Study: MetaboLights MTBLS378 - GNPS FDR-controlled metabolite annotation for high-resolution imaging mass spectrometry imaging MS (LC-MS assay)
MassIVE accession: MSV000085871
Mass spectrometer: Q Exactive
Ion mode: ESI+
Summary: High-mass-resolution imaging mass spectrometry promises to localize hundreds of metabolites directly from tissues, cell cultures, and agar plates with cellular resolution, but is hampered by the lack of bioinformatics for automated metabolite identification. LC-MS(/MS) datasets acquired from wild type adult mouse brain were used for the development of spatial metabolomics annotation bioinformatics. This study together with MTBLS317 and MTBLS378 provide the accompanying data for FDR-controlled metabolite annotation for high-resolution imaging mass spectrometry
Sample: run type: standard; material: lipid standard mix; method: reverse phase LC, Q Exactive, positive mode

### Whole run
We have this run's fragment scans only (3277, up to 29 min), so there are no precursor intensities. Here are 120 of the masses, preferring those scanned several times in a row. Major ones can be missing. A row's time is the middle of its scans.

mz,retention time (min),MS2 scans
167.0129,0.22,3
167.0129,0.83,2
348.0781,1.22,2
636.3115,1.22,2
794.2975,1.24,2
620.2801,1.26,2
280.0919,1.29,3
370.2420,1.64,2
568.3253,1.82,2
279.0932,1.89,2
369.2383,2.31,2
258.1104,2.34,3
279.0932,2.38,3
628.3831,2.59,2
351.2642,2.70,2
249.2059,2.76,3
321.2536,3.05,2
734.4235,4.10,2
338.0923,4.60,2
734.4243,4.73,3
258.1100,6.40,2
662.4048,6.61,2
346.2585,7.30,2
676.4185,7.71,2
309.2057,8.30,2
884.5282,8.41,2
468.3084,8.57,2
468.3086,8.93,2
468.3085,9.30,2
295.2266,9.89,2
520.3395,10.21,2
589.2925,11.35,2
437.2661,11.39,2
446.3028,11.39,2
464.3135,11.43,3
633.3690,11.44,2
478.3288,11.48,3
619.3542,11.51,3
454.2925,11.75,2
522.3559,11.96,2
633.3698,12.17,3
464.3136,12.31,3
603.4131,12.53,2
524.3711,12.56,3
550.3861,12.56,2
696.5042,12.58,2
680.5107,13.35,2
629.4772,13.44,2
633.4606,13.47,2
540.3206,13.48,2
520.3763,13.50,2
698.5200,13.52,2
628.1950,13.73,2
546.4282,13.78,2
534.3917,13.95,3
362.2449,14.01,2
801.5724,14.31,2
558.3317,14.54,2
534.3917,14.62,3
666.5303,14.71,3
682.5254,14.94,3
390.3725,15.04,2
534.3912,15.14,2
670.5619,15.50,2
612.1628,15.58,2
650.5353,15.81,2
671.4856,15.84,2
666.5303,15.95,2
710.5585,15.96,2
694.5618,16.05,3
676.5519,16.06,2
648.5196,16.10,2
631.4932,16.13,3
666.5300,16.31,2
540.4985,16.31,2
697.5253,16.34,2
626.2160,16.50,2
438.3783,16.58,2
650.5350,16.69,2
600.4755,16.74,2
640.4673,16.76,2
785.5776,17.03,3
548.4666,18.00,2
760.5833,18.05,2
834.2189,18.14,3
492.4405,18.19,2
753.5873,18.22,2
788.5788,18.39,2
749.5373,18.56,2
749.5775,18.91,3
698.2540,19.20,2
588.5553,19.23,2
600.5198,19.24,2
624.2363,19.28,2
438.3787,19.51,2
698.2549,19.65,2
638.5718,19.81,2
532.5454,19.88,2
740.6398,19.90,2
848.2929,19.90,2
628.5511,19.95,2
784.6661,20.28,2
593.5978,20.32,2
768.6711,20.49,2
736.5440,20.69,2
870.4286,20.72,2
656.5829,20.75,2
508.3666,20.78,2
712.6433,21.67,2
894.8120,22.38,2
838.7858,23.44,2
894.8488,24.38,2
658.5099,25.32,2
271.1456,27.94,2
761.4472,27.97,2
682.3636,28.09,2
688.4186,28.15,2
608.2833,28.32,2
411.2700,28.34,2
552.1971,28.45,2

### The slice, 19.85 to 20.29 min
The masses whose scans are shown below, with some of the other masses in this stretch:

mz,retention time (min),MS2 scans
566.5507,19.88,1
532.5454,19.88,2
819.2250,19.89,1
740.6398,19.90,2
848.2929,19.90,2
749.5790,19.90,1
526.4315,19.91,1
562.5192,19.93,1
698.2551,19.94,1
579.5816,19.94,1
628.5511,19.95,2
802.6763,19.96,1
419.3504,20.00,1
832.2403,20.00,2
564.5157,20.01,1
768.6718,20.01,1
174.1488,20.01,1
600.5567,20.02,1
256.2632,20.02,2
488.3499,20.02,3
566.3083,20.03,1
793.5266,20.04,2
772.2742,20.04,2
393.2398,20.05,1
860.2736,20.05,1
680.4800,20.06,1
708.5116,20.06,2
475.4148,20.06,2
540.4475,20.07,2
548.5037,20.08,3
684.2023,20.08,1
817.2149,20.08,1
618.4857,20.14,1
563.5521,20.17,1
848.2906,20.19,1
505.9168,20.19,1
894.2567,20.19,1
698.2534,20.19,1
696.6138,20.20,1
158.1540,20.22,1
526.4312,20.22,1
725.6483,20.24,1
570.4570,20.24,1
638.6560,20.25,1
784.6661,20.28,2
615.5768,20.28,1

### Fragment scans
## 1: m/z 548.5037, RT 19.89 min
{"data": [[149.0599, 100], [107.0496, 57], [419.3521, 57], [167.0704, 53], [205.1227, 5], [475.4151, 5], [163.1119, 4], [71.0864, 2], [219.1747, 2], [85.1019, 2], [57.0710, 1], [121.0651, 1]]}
Likely Irganox 1076, CCCCCCCCCCCCCCCCCCOC(=O)CCc1cc(C(C)(C)C)c(O)c(C(C)(C)C)c1 or a close isomer (C35H62O3, [M+NH4]+).
Annotated peaks: 107.0496 C7H7O+; 149.0599 C9H9O2+; 163.1119 C11H15O+; 167.0704 C9H11O3+; 205.1227 C13H17O2+; 419.3521 C27H47O3+; 475.4151 C31H55O3+

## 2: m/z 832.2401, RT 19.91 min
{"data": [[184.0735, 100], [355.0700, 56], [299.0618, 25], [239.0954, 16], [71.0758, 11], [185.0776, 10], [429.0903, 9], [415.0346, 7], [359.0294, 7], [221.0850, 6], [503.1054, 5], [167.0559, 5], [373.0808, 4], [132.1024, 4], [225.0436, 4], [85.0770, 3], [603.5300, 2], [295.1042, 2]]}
Likely siloxane background ion.

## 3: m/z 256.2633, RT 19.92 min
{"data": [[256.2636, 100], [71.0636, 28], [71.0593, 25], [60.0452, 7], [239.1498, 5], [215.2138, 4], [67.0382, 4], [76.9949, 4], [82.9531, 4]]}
Best ion formula, uncertain: C16H34NO+. A better scan would help confirm this.

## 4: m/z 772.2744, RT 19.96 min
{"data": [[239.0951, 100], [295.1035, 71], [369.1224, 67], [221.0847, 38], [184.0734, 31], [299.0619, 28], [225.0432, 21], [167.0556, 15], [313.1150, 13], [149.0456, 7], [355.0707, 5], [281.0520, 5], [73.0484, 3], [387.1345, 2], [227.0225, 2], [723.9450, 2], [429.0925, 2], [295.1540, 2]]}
Likely siloxane background ion. A better scan would help confirm this.

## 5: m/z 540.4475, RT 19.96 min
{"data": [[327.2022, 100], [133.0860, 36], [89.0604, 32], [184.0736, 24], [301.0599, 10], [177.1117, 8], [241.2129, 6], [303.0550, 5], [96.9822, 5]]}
Tentatively CCCCCCCCCCCCCCOCCOCCOCCOCCOCCOCCOCCO or a related isomer (C28H58O8, [M+NH4]+).
Annotated peaks: 327.2022 C14H31O8+

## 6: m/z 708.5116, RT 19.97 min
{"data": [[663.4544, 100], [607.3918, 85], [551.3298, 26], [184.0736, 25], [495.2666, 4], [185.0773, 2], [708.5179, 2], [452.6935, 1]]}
Neutral losses: C2H7N to 663.4544. Formula candidates: C44H71NO4P+ 0.21.

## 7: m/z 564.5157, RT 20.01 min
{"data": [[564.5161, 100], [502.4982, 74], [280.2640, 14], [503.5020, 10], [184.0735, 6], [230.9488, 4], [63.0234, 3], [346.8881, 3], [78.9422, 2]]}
Formula candidates: C39H66NO+ 0.18.

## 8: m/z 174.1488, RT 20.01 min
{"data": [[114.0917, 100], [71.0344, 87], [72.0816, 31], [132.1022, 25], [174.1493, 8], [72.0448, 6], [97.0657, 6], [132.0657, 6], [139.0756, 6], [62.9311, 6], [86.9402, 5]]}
Likely formula C9H19NO2 ([M+H]+, ion C9H20NO2+).
Chance of each structure for C9H19NO2 [M+H]+: CC(=O)CC(C)NC(C)(C)CO (in silico) (0.14); none of these (0.86)
Annotated peaks: 72.0448 C3H6NO+; 72.0816 C4H10N+; 97.0657 C6H9O+; 114.0917 C6H12NO+; 132.1022 C6H14NO2+; 174.1493 precursor

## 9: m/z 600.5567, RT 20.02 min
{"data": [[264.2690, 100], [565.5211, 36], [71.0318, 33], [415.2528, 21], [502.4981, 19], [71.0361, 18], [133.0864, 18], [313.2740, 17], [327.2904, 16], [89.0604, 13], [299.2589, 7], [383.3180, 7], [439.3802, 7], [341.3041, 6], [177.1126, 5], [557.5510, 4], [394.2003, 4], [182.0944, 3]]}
The ion is C36H74NO5+.
Annotated peaks: 264.2690 C18H34N+; 299.2589 C18H35O3+; 313.2740 C19H37O3+; 327.2904 C20H39O3+; 502.4981 C34H64NO+; 565.5211 C36H69O4+

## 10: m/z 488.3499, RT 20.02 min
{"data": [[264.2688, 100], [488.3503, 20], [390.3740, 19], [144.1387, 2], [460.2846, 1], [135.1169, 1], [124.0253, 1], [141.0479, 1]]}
Likely the lipid CerP 26:1;O2 (C26H52NO6P, [M+H-H2O]+).
Annotated peaks: 264.2688 C18H34N+; 390.3740 C26H48NO+; 488.3503 precursor

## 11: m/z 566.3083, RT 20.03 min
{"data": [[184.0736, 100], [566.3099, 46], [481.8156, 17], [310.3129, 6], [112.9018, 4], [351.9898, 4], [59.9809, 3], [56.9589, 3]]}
Formula candidates: C26H49NO10P+ 0.15.

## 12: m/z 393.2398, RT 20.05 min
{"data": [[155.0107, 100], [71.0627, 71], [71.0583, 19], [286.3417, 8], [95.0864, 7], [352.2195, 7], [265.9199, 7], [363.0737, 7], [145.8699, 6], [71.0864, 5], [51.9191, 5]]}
Best ion formula, uncertain: C19H38O6P+.
Annotated peaks: 71.0864 C5H11+; 95.0864 C7H11+; 155.0107 C3H8O5P+

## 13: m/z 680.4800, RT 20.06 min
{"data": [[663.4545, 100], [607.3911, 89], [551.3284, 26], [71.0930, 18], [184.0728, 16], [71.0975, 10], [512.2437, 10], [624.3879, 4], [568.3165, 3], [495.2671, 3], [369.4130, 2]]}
Tentatively Tris(2,4-di-tert-butylphenyl)phosphate, CC(C)(C)c1ccc(OP(=O)(Oc2ccc(C(C)(C)C)cc2C(C)(C)C)Oc2ccc(C(C)(C)C)cc2C(C)(C)C)c(C(C)(C)C)c1 (C42H63O4P, [M+NH4]+). A better scan would help confirm this.
Chance of each structure for C42H63O4P [M+NH4]+: Tris(2,4-di-tert-butylphenyl)phosphate, CC(C)(C)c1ccc(OP(=O)(Oc2ccc(C(C)(C)C)cc2C(C)(C)C)Oc2ccc(C(C)(C)C)cc2C(C)(C)C)c(C(C)(C)C)c1 (0.66); none of these (0.34)
Annotated peaks: 551.3284 C34H48O4P+; 607.3911 C38H56O4P+; 663.4545 C42H64O4P+

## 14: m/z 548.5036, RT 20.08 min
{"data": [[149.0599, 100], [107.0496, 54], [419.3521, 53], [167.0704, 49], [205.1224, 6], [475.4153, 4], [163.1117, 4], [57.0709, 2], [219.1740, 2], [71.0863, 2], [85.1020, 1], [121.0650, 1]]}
Likely Irganox 1076, CCCCCCCCCCCCCCCCCCOC(=O)CCc1cc(C(C)(C)C)c(O)c(C(C)(C)C)c1 or a close isomer (C35H62O3, [M+NH4]+). Class: Fatty Acyls.
Annotated peaks: 107.0496 C7H7O+; 149.0599 C9H9O2+; 163.1117 C11H15O+; 167.0704 C9H11O3+; 205.1224 C13H17O2+; 419.3521 C27H47O3+; 475.4153 C31H55O3+

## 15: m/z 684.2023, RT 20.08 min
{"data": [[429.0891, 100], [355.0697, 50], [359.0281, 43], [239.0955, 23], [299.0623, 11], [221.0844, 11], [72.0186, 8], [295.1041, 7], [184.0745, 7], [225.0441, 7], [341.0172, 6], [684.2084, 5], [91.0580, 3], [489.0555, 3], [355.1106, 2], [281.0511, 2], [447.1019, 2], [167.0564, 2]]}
Likely siloxane background ion.

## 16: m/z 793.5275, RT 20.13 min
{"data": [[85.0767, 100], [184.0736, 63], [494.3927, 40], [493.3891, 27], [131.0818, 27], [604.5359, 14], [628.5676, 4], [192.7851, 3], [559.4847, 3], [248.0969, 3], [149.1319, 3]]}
Small ions: 131.0818 C5H11N2O2+, 85.0767 C4H9N2+.

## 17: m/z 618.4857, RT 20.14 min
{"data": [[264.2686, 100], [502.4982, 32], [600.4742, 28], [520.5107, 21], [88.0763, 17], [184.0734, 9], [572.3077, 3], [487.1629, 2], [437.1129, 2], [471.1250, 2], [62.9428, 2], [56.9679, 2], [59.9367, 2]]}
Likely the lipid CerP 34:1;O2 (C34H68NO6P, [M+H]+).
Annotated peaks: 88.0763 C4H10NO+; 264.2686 C18H34N+; 520.5107 C34H66NO2+

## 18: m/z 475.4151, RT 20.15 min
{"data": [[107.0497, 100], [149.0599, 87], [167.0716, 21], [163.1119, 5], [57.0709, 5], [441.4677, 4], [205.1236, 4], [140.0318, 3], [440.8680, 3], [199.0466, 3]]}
Likely octadecyl 3-(3-tert-butyl-4-hydroxyphenyl)propanoate, CCCCCCCCCCCCCCCCCCOC(=O)CCc1ccc(O)c(C(C)(C)C)c1 or a close isomer (C31H54O3, [M+H]+).
Annotated peaks: 57.0709 C4H9+; 107.0497 C7H7O+; 149.0599 C9H9O2+; 163.1119 C11H15O+; 167.0716 C9H11O3+

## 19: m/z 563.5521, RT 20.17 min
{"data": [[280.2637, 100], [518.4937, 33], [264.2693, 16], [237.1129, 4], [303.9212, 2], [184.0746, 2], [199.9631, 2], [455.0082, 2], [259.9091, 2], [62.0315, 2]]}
Best ion formula, uncertain: C36H71N2O2+.
Annotated peaks: 264.2693 C18H34N+; 280.2637 C18H34NO+; 518.4937 C34H64NO2+

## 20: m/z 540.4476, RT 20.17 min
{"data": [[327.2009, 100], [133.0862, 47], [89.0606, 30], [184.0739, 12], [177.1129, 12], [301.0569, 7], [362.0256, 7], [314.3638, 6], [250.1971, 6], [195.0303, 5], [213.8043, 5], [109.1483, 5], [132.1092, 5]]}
Tentatively CCCCCCCCCCCCCCOCCOCCOCCOCCOCCOCCOCCO or a related isomer (C28H58O8, [M+NH4]+).
Annotated peaks: 327.2009 C14H31O8+

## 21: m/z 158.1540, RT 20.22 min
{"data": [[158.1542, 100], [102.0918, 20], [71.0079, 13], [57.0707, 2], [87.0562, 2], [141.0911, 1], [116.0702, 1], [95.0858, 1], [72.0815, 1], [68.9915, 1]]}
Likely formula C9H19NO ([M+H]+, ion C9H20NO+).
Chance of each structure for C9H19NO [M+H]+: N,N-dibutylformamide, CCCCN(C=O)CCCC (0.44); N-tert-butyl-2,2-dimethylpropanamide, CC(C)(C)NC(=O)C(C)(C)C (0.08); none of these (0.48)
Annotated peaks: 57.0707 C4H9+; 72.0815 C4H10N+; 95.0858 C7H11+; 102.0918 C5H12NO+; 158.1542 precursor

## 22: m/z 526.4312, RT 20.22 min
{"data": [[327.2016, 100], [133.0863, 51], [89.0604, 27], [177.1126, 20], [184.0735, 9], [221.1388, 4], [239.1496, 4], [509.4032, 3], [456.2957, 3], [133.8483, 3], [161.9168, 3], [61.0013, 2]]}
Likely formula C27H56O8 ([M+NH4]+, ion C27H60NO8+).
Annotated peaks: 239.1496 C10H23O6+; 327.2016 C14H31O8+

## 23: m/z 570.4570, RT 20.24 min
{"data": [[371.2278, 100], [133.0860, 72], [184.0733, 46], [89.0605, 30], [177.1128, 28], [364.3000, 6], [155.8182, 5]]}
Small ions: 133.0860 C6H13O3+, 89.0605 C4H9O2+. Commonly read as 133.0860 (polyethylene glycol unit), 89.0605 (polyethylene glycol unit), though other structures fit.

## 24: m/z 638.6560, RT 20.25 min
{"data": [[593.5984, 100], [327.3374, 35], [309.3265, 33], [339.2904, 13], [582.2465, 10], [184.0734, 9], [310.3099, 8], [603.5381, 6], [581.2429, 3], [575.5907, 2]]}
Neutral losses: C2H7N to 593.5984. Formula candidates: C40H84N3O2+ 0.35.

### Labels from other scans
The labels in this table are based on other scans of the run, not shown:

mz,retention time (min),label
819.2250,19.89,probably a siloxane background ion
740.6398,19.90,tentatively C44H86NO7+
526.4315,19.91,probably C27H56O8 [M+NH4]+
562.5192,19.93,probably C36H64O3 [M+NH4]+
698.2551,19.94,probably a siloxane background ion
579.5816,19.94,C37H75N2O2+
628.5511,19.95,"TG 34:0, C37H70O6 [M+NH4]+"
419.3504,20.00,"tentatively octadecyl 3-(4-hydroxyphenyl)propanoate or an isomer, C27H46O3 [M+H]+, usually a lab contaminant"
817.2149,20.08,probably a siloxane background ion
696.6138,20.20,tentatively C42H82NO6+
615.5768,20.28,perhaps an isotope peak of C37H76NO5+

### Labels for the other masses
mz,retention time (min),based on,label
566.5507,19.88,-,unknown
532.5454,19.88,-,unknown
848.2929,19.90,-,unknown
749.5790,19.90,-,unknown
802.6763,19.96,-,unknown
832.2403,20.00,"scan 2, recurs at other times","probably a siloxane background ion (perhaps background, or a peak's tail)"
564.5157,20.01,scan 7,unknown
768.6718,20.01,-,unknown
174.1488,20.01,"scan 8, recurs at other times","probably C9H19NO2 [M+H]+ (perhaps background, or a peak's tail)"
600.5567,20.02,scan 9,C36H74NO5+
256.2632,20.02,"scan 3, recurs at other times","tentatively C16H34NO+ (perhaps background, or a peak's tail)"
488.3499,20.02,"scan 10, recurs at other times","likely CerP 26:1;O2, C26H52NO6P [M+H-H2O]+, often an added standard (perhaps background, or a peak's tail)"
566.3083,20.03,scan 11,unknown
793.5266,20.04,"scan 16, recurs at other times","unknown (perhaps background, or a peak's tail)"
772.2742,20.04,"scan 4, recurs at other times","probably a siloxane background ion (perhaps background, or a peak's tail)"
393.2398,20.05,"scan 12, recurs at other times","tentatively C19H38O6P+ (perhaps background, or a peak's tail)"
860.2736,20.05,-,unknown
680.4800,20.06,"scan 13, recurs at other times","tentatively Tris(2,4-di-tert-butylphenyl)phosphate, C42H63O4P [M+NH4]+, usually a lab contaminant (perhaps background, or a peak's tail)"
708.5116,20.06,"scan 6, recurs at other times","unknown (perhaps background, or a peak's tail)"
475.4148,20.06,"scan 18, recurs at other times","likely octadecyl 3-(3-tert-butyl-4-hydroxyphenyl)propanoate or an isomer, C31H54O3 [M+H]+, usually a lab contaminant (perhaps background, or a peak's tail)"
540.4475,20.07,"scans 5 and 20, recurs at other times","tentatively CCCCCCCCCCCCCCOCCOCCOCCOCCOCCOCCOCCO or an isomer, C28H58O8 [M+NH4]+, usually a lab contaminant (perhaps background, or a peak's tail)"
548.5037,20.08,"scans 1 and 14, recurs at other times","likely Irganox 1076 or an isomer, C35H62O3 [M+NH4]+, usually a lab contaminant (perhaps background, or a peak's tail)"
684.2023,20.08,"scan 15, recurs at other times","probably a siloxane background ion (perhaps background, or a peak's tail)"
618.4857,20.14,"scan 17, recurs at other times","likely CerP 34:1;O2, C34H68NO6P [M+H]+ (perhaps background, or a peak's tail)"
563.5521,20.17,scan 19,tentatively C36H71N2O2+
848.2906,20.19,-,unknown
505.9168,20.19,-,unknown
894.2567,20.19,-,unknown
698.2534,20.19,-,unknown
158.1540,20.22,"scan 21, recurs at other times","probably C9H19NO [M+H]+ (perhaps background, or a peak's tail)"
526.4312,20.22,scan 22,probably C27H56O8 [M+NH4]+
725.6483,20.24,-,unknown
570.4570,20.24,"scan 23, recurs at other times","unknown (perhaps background, or a peak's tail)"
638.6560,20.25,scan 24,unknown
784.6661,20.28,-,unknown